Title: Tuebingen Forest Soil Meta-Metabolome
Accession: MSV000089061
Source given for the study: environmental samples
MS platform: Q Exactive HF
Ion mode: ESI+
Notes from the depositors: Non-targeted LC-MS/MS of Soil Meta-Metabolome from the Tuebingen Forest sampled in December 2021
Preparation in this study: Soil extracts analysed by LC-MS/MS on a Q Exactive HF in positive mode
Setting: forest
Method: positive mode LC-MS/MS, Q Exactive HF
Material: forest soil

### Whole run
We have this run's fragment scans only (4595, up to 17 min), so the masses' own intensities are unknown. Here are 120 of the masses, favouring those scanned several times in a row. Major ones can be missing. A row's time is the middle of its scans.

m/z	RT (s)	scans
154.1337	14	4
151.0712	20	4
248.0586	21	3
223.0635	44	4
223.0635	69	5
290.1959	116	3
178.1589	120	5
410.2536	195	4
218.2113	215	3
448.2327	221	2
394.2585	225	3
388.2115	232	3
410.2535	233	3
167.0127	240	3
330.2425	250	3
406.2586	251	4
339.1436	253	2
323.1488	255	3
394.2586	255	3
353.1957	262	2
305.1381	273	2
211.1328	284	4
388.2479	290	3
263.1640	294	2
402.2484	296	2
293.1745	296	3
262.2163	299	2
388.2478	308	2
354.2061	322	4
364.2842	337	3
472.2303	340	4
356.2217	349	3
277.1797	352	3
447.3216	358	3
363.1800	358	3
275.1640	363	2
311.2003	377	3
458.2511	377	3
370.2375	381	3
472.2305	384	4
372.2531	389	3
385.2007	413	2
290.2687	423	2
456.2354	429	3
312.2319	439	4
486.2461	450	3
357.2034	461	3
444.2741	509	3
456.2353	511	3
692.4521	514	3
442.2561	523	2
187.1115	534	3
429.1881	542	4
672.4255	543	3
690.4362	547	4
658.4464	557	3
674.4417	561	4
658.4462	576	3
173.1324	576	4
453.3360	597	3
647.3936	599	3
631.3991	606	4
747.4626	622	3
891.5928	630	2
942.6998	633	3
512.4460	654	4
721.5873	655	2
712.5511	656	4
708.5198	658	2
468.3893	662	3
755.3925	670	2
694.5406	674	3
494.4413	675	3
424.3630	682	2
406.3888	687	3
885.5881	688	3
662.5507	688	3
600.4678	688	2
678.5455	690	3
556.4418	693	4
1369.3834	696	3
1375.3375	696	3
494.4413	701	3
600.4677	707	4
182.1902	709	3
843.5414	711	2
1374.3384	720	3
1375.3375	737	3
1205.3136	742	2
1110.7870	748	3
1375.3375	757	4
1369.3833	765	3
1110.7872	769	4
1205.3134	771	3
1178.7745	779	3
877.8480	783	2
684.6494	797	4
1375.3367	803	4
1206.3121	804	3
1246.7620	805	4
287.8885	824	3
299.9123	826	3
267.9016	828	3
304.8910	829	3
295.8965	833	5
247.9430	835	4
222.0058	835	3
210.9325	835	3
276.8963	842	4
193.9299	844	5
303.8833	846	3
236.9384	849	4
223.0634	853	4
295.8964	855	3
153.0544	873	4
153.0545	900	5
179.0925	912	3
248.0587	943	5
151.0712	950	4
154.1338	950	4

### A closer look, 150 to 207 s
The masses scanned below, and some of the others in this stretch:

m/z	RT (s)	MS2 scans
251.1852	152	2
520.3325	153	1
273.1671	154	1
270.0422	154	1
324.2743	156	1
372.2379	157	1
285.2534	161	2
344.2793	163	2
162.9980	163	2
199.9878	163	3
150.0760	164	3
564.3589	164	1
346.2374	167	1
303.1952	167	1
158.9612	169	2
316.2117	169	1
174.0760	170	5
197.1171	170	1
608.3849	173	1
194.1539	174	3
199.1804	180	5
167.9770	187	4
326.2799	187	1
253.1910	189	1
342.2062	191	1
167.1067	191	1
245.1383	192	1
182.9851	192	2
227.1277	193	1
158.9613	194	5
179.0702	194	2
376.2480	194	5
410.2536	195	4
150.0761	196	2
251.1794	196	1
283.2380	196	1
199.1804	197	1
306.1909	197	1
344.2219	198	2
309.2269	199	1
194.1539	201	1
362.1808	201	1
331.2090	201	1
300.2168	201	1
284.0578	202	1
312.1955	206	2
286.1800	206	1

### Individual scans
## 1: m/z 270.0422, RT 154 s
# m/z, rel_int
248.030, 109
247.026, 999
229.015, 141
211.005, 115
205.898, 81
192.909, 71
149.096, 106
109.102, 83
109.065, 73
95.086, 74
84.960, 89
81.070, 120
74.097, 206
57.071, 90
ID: By mass alone: 109.065 C7H9O+, 95.086 C7H11+, 81.070 C6H9+.

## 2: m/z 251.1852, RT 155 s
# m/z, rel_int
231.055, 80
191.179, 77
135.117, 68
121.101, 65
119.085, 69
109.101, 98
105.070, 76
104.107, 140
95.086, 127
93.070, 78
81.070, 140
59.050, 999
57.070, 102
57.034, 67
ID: C12H27O5+; most likely C12H26O5 as [M+H]+. No structure assigned.
Fragment ions:
  119.085 C9H11+
  109.101 C8H13+
  105.070 C8H9+
  95.086 C7H11+
  93.070 C7H9+
  81.070 C6H9+
  59.050 C3H7O+
  57.070 C4H9+
  57.034 C3H5O+
Chance of each structure for C12H26O5 [M+H]+:
  Tetrapropylene glycol, CC(O)COC(C)COC(C)COC(C)CO (0.37)
  other (0.63)

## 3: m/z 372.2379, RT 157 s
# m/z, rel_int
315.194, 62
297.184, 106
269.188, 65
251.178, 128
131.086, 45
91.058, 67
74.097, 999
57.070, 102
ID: Best ion formula, uncertain: C19H34NO6+. This ion alone may not settle the call.
Fragment ions:
  74.097 C4H12N+
  57.070 C4H9+

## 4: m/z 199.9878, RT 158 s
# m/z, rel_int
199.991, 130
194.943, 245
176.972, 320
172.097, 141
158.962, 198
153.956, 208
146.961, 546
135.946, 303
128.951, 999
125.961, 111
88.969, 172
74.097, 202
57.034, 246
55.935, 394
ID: Likely inorganic or metal-containing ion.

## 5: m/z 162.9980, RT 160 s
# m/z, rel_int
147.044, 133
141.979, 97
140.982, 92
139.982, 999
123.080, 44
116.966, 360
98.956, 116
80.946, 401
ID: Likely inorganic or metal-containing ion.

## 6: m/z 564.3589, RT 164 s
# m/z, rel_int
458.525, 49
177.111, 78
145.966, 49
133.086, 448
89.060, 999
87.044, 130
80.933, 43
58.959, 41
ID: [M+NH4]+ of C24H50O13; best candidate, uncertain: dodecaethylene glycol, OCCOCCOCCOCCOCCOCCOCCOCCOCCOCCOCCOCCO. Class: Organooxygen compounds.
Fragment ions:
  177.111 C8H17O4+
  89.060 C4H9O2+
  87.044 C4H7O2+
Chance of each structure for C24H50O13 [M+NH4]+:
  dodecaethylene glycol, OCCOCCOCCOCCOCCOCCOCCOCCOCCOCCOCCOCCO (0.57)
  other (0.43)

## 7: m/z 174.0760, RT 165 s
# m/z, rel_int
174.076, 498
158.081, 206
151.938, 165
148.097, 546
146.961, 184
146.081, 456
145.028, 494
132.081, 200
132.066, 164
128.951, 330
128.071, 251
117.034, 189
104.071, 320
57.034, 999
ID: Best ion formula, uncertain: C7H12NO4+.

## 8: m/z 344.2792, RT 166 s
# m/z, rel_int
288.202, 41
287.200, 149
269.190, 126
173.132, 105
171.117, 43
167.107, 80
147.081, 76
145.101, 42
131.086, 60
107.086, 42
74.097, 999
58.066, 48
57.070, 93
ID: Best ion formula, uncertain: C19H38NO4+.
Fragment ions:
  167.107 C10H15O2+
  147.081 C10H11O+
  107.086 C8H11+
  74.097 C4H12N+
  58.066 C3H8N+
  57.070 C4H9+

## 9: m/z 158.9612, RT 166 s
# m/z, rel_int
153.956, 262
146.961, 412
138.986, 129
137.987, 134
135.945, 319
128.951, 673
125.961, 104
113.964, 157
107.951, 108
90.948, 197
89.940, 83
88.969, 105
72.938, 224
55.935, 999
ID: Likely inorganic or metal-containing ion.

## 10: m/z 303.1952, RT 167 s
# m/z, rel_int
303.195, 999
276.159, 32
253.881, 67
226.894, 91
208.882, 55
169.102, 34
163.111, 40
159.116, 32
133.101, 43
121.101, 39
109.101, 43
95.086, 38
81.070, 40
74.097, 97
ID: Ion formula C19H27O3+; adduct and structure open. A better scan would help confirm this.

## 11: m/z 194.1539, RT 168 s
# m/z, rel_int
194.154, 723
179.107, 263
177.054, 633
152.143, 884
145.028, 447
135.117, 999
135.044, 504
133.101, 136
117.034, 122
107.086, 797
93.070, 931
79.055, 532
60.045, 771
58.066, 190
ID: C12H20NO+; most likely C12H19NO as [M+H]+. No structure assigned.
Fragment ions:
  194.154 C12H20NO+ precursor
  152.143 C10H18N+ (C2H2O lost)
  107.086 C8H11+ (C4H9NO lost)
  93.070 C7H9+
  79.055 C6H7+
  60.045 C2H6NO+
  58.066 C3H8N+

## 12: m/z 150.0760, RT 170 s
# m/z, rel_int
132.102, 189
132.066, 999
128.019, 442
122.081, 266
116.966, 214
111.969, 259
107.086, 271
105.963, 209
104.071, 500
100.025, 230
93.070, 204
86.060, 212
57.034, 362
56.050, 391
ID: C5H12NO4+; most likely C5H11NO4 as [M+H]+. No structure assigned. Some main peaks are unassigned, so the spectrum may be mixed.

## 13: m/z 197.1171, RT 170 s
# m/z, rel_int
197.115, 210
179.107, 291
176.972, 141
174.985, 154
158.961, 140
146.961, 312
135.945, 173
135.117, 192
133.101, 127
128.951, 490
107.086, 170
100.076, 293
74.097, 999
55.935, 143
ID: C11H17O3+; most likely C11H16O3 as [M+H]+. No structure assigned. Some main peaks are unassigned, so the spectrum may be mixed.

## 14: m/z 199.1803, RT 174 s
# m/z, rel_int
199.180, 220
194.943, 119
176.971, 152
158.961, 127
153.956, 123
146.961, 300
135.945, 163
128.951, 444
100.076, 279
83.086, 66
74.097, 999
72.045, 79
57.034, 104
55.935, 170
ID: C11H23N2O+; most likely C11H22N2O as [M+H]+. No structure assigned.

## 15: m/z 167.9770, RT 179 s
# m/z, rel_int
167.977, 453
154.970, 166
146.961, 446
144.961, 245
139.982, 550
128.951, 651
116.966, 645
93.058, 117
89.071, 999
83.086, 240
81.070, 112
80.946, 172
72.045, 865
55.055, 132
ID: Losses from the precursor: CO to 139.982.

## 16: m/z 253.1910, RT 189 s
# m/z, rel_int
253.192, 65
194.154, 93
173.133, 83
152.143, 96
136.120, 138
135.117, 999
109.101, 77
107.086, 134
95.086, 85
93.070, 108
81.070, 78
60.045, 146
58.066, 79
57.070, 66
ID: Best ion formula, uncertain: C14H25N2O2+.
Fragment ions:
  253.192 C14H25N2O2+ precursor
  194.154 C12H20NO+ (C2H5NO lost)
  152.143 C10H18N+
  109.101 C8H13+
  107.086 C8H11+
  95.086 C7H11+
  93.070 C7H9+
  81.070 C6H9+
  60.045 C2H6NO+
  58.066 C3H8N+
  57.070 C4H9+

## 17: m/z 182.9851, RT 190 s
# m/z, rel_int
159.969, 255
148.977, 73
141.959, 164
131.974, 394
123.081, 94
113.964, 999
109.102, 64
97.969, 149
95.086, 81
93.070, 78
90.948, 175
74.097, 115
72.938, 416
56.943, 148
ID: Likely inorganic or metal-containing ion. A better scan would help confirm this.

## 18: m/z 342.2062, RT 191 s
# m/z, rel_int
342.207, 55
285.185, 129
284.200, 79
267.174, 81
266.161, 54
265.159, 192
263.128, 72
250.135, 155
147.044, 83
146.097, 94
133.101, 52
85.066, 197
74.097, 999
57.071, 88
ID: Best ion formula, uncertain: C21H28NO3+.
Fragment ions:
  342.207 C21H28NO3+ precursor
  285.185 C19H25O2+ (C2H3NO lost)
  284.200 C19H26NO+ (C2H2O2 lost)
  267.174 C19H23O+ (C2H5NO2 lost)
  265.159 C19H21O+ (C2H7NO2 lost)
  250.135 C18H18O+•
  147.044 C9H7O2+
  146.097 C10H12N+
  85.066 C5H9O+
  74.097 C4H12N+
  57.071 C4H9+

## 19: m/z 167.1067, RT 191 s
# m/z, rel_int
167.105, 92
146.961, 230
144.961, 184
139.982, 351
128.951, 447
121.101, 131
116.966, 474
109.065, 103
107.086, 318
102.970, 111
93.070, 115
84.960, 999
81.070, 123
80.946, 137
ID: C10H15O2+; most likely C10H14O2 as [M+H]+. No structure assigned. Some main peaks are unassigned, so the spectrum may be mixed.

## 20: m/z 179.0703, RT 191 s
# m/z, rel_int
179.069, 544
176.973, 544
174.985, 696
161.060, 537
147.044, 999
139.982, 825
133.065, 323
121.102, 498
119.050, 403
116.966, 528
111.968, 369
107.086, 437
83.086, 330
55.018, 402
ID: Losses from the precursor: H2O to 161.060, CH4O to 147.044, CH2O2 to 133.065, C2H4O2 to 119.050. By mass alone: 133.065 C9H9O+, 107.086 C8H11+, 83.086 C6H11+.

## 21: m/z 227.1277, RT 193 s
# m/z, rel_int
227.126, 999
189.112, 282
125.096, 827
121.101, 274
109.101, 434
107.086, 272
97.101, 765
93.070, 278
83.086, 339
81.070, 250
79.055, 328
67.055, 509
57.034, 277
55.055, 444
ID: Tentative formulas, best first: C12H19O4+, score 0.76. The first would be C12H18O4 as [M+H]+. Assuming C12H19O4+: fragment formulas: 189.112 C9H17O4+, 125.096 C8H13O+, 109.101 C8H13+, 107.086 C8H11+, 97.101 C7H13+, 93.070 C7H9+, 83.086 C6H11+, 81.070 C6H9+, 79.055 C6H7+, 67.055 C5H7+, 57.034 C3H5O+, 55.055 C4H7+. Losses from the precursor: C6H10O4 to 81.070.

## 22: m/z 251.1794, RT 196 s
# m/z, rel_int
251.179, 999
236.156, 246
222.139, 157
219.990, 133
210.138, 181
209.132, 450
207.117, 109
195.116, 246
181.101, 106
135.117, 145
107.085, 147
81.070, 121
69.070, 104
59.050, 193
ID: Best ion formula, uncertain: C19H23+.
Fragment ions:
  251.179 C19H23+ precursor
  236.156 C18H20+•
  209.132 C16H17+ (C3H6 lost)
  207.117 C16H15+ (C3H8 lost)
  195.116 C15H15+ (C4H8 lost)
  181.101 C14H13+ (C5H10 lost)
  107.085 C8H11+
  81.070 C6H9+
  69.070 C5H9+

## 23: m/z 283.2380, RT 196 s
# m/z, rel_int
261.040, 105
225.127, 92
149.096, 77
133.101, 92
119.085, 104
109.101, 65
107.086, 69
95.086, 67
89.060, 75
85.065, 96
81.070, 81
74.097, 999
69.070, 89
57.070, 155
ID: By mass alone: 119.085 C9H11+, 109.101 C8H13+, 107.086 C8H11+, 95.086 C7H11+, 89.060 C4H9O2+, 85.065 C5H9O+, 81.070 C6H9+.

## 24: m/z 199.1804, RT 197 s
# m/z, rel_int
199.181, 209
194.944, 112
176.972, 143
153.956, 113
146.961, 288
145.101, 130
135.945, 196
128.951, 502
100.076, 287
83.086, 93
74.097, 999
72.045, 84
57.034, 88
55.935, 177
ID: Best ion formula, uncertain: C11H23N2O+. This spectrum alone may not be enough to confirm it. Some main peaks are unassigned, so the spectrum may be mixed.

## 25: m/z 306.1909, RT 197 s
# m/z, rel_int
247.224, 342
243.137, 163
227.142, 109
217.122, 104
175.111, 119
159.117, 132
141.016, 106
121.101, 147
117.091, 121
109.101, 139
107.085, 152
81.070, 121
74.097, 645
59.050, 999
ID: Best ion formula, uncertain: C14H28NO6+.
Fragment ions:
  217.122 C14H17O2+
  175.111 C12H15O+
  117.091 C6H13O2+
  109.101 C8H13+
  107.085 C8H11+
  81.070 C6H9+
  74.097 C4H12N+
  59.050 C3H7O+

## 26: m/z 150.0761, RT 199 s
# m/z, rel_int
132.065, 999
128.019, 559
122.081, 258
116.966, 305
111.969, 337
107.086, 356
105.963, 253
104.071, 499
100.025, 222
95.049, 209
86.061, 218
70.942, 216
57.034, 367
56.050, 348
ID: C5H12NO4+; most likely C5H11NO4 as [M+H]+. No structure assigned. Some main peaks are unassigned, so the spectrum may be mixed.

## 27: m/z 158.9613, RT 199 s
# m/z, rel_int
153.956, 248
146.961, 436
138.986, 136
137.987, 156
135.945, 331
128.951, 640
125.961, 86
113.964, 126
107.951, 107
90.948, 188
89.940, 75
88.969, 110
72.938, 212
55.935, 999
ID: Likely salt cluster ion.

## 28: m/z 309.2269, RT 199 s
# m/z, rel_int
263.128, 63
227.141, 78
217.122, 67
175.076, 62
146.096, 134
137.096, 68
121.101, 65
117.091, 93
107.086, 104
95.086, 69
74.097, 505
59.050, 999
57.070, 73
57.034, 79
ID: Tentatively PPG (5), CC(O)COC(C)COC(C)COC(C)COC(C)CO or a related isomer (C15H32O6, [M+H]+).
Fragment ions:
  137.096 C9H13O+
  117.091 C6H13O2+
  107.086 C8H11+
  95.086 C7H11+
  59.050 C3H7O+
  57.070 C4H9+
  57.034 C3H5O+
Chance of each structure for C15H32O6 [M+H]+:
  PPG (5), CC(O)COC(C)COC(C)COC(C)COC(C)CO (0.43)
  CC(O)COC(C)COCC(C)OCC(C)OCC(C)O (0.04)
  2-[2-(2-hydroxypropoxy)propoxy]-7-methyloctane-1,5,7-triol, CC(O)COC(C)COC(CO)CCC(O)CC(C)(C)O (0.04)
  other (0.49)

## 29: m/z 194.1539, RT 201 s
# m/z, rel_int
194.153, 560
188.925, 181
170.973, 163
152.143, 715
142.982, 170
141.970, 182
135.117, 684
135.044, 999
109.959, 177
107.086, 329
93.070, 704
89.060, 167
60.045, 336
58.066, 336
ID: Ion formula C12H20NO+; adduct and structure open.
Fragment ions:
  194.153 C12H20NO+ precursor
  152.143 C10H18N+ (C2H2O lost)
  107.086 C8H11+ (C4H9NO lost)
  93.070 C7H9+
  60.045 C2H6NO+
  58.066 C3H8N+

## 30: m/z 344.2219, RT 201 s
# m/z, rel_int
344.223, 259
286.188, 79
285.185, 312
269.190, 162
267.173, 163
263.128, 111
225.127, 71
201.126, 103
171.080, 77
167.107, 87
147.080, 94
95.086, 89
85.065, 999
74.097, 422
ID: Best ion formula, uncertain: C21H30NO3+.
Fragment ions:
  344.223 C21H30NO3+ precursor
  285.185 C19H25O2+ (C2H5NO lost)
  269.190 C19H25O+ (C2H5NO2 lost)
  225.127 C16H17O+
  171.080 C12H11O+
  167.107 C10H15O2+
  147.080 C10H11O+
  95.086 C7H11+
  85.065 C5H9O+
  74.097 C4H12N+

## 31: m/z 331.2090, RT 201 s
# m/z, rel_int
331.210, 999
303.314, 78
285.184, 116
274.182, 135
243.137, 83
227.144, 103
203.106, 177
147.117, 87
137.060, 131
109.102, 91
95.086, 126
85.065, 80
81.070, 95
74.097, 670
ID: Appears at about the same time as scan 28, and together they fit one molecule, C15H32O6, as [M+H]+ there and [M+Na]+ here. The ion is then C15H32NaO6+.

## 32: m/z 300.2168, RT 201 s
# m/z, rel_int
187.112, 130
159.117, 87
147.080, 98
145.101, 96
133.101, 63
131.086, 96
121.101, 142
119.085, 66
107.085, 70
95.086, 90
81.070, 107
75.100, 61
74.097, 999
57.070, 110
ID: Ion formula C16H30NO4+; adduct and structure open.
Fragment ions:
  187.112 C13H15O+
  147.080 C10H11O+
  119.085 C9H11+
  107.085 C8H11+
  95.086 C7H11+
  81.070 C6H9+
  57.070 C4H9+

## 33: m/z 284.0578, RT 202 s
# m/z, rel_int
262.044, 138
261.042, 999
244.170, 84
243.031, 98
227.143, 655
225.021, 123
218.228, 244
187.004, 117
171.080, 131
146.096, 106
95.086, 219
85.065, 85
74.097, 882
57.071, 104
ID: By mass alone: 146.096 C10H12N+, 95.086 C7H11+, 85.065 C5H9O+.

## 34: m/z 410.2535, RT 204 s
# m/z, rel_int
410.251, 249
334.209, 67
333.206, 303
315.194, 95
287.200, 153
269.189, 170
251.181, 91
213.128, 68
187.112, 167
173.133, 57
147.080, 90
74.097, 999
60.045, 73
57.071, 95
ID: Ion formula C22H36NO6+; adduct and structure open.
Fragment ions:
  410.251 C22H36NO6+ precursor
  333.206 C20H29O4+ (C2H7NO2 lost)
  287.200 C19H27O2+
  269.189 C19H25O+
  213.128 C15H17O+
  187.112 C13H15O+
  147.080 C10H11O+
  74.097 C4H12N+
  60.045 C2H6NO+
  57.071 C4H9+

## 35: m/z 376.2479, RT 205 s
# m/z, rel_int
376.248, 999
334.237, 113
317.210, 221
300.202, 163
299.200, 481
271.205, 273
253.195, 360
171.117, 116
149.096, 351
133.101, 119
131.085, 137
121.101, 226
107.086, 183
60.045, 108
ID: Ion formula C22H34NO4+; adduct and structure open. Class: Prenol lipids.
Fragment ions:
  376.248 C22H34NO4+ precursor
  334.237 C20H32NO3+ (C2H2O lost)
  299.200 C20H27O2+ (C2H7NO2 lost)
  271.205 C19H27O+
  253.195 C19H25+
  149.096 C10H13O+
  107.086 C8H11+

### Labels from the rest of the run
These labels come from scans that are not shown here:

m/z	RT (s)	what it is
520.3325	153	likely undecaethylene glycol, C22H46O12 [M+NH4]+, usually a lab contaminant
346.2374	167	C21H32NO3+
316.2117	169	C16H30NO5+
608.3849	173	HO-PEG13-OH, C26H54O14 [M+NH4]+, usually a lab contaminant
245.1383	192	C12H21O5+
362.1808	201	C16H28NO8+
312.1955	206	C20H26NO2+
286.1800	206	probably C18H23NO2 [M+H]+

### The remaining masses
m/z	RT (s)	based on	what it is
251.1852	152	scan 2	probably C12H26O5 [M+H]+
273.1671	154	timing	probably [M+Na]+ of the molecule that gives 251.1852 (C12H26O5)
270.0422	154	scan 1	not assigned
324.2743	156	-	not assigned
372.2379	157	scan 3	tentatively C19H34NO6+
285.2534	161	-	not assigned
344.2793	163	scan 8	tentatively C19H38NO4+
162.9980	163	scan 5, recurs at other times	probably an inorganic or metal-containing ion (perhaps background, or a peak's tail)
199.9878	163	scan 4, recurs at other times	probably an inorganic or metal-containing ion (perhaps background, or a peak's tail)
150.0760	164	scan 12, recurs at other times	probably C5H11NO4 [M+H]+ (the spectrum may be mixed) (perhaps background, or a peak's tail)
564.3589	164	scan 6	tentatively dodecaethylene glycol, C24H50O13 [M+NH4]+, usually a lab contaminant
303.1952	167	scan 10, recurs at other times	probably C19H27O3+ (perhaps background, or a peak's tail)
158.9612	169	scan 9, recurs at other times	probably an inorganic or metal-containing ion (perhaps background, or a peak's tail)
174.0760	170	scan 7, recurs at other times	tentatively C7H12NO4+ (perhaps background, or a peak's tail)
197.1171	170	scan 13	probably C11H16O3 [M+H]+ (the spectrum may be mixed)
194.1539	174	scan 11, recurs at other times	probably C12H19NO [M+H]+ (perhaps background, or a peak's tail)
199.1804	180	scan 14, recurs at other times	probably C11H22N2O [M+H]+ (perhaps background, or a peak's tail)
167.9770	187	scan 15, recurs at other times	not assigned (perhaps background, or a peak's tail)
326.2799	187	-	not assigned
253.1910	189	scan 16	tentatively C14H25N2O2+
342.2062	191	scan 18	tentatively C21H28NO3+
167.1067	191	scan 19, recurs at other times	probably C10H14O2 [M+H]+ (the spectrum may be mixed) (perhaps background, or a peak's tail)
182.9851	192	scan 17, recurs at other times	probably an inorganic or metal-containing ion (perhaps background, or a peak's tail)
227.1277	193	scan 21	not assigned
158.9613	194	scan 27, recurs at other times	probably a salt cluster ion (perhaps background, or a peak's tail)
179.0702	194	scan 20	not assigned
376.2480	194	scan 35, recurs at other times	C22H34NO4+ (perhaps background, or a peak's tail)
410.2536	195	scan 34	C22H36NO6+
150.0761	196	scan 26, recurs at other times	probably C5H11NO4 [M+H]+ (the spectrum may be mixed) (perhaps background, or a peak's tail)
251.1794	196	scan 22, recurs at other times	tentatively C19H23+ (perhaps background, or a peak's tail)
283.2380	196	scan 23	not assigned
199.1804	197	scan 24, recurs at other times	tentatively C11H23N2O+ (the spectrum may be mixed) (perhaps background, or a peak's tail)
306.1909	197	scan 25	tentatively C14H28NO6+
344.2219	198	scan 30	tentatively C21H30NO3+
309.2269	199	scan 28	tentatively PPG (5) or an isomer, C15H32O6 [M+H]+, usually a lab contaminant
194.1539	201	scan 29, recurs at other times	C12H20NO+ (perhaps background, or a peak's tail)
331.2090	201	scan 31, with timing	probably [M+Na]+ of the molecule that gives 309.2269 (tentatively PPG (5) or an isomer), usually a lab contaminant
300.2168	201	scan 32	C16H30NO4+
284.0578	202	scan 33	not assigned

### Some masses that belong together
- At 152 s, 2 masses probably come from one molecule, C12H26O5: 251.1852 [M+H]+ and 273.1671 [M+Na]+.
- At 199 s, 2 masses probably come from one molecule, tentatively PPG (5) or an isomer (C15H32O6), usually a lab contaminant: 309.2269 [M+H]+ and 331.2090 [M+Na]+.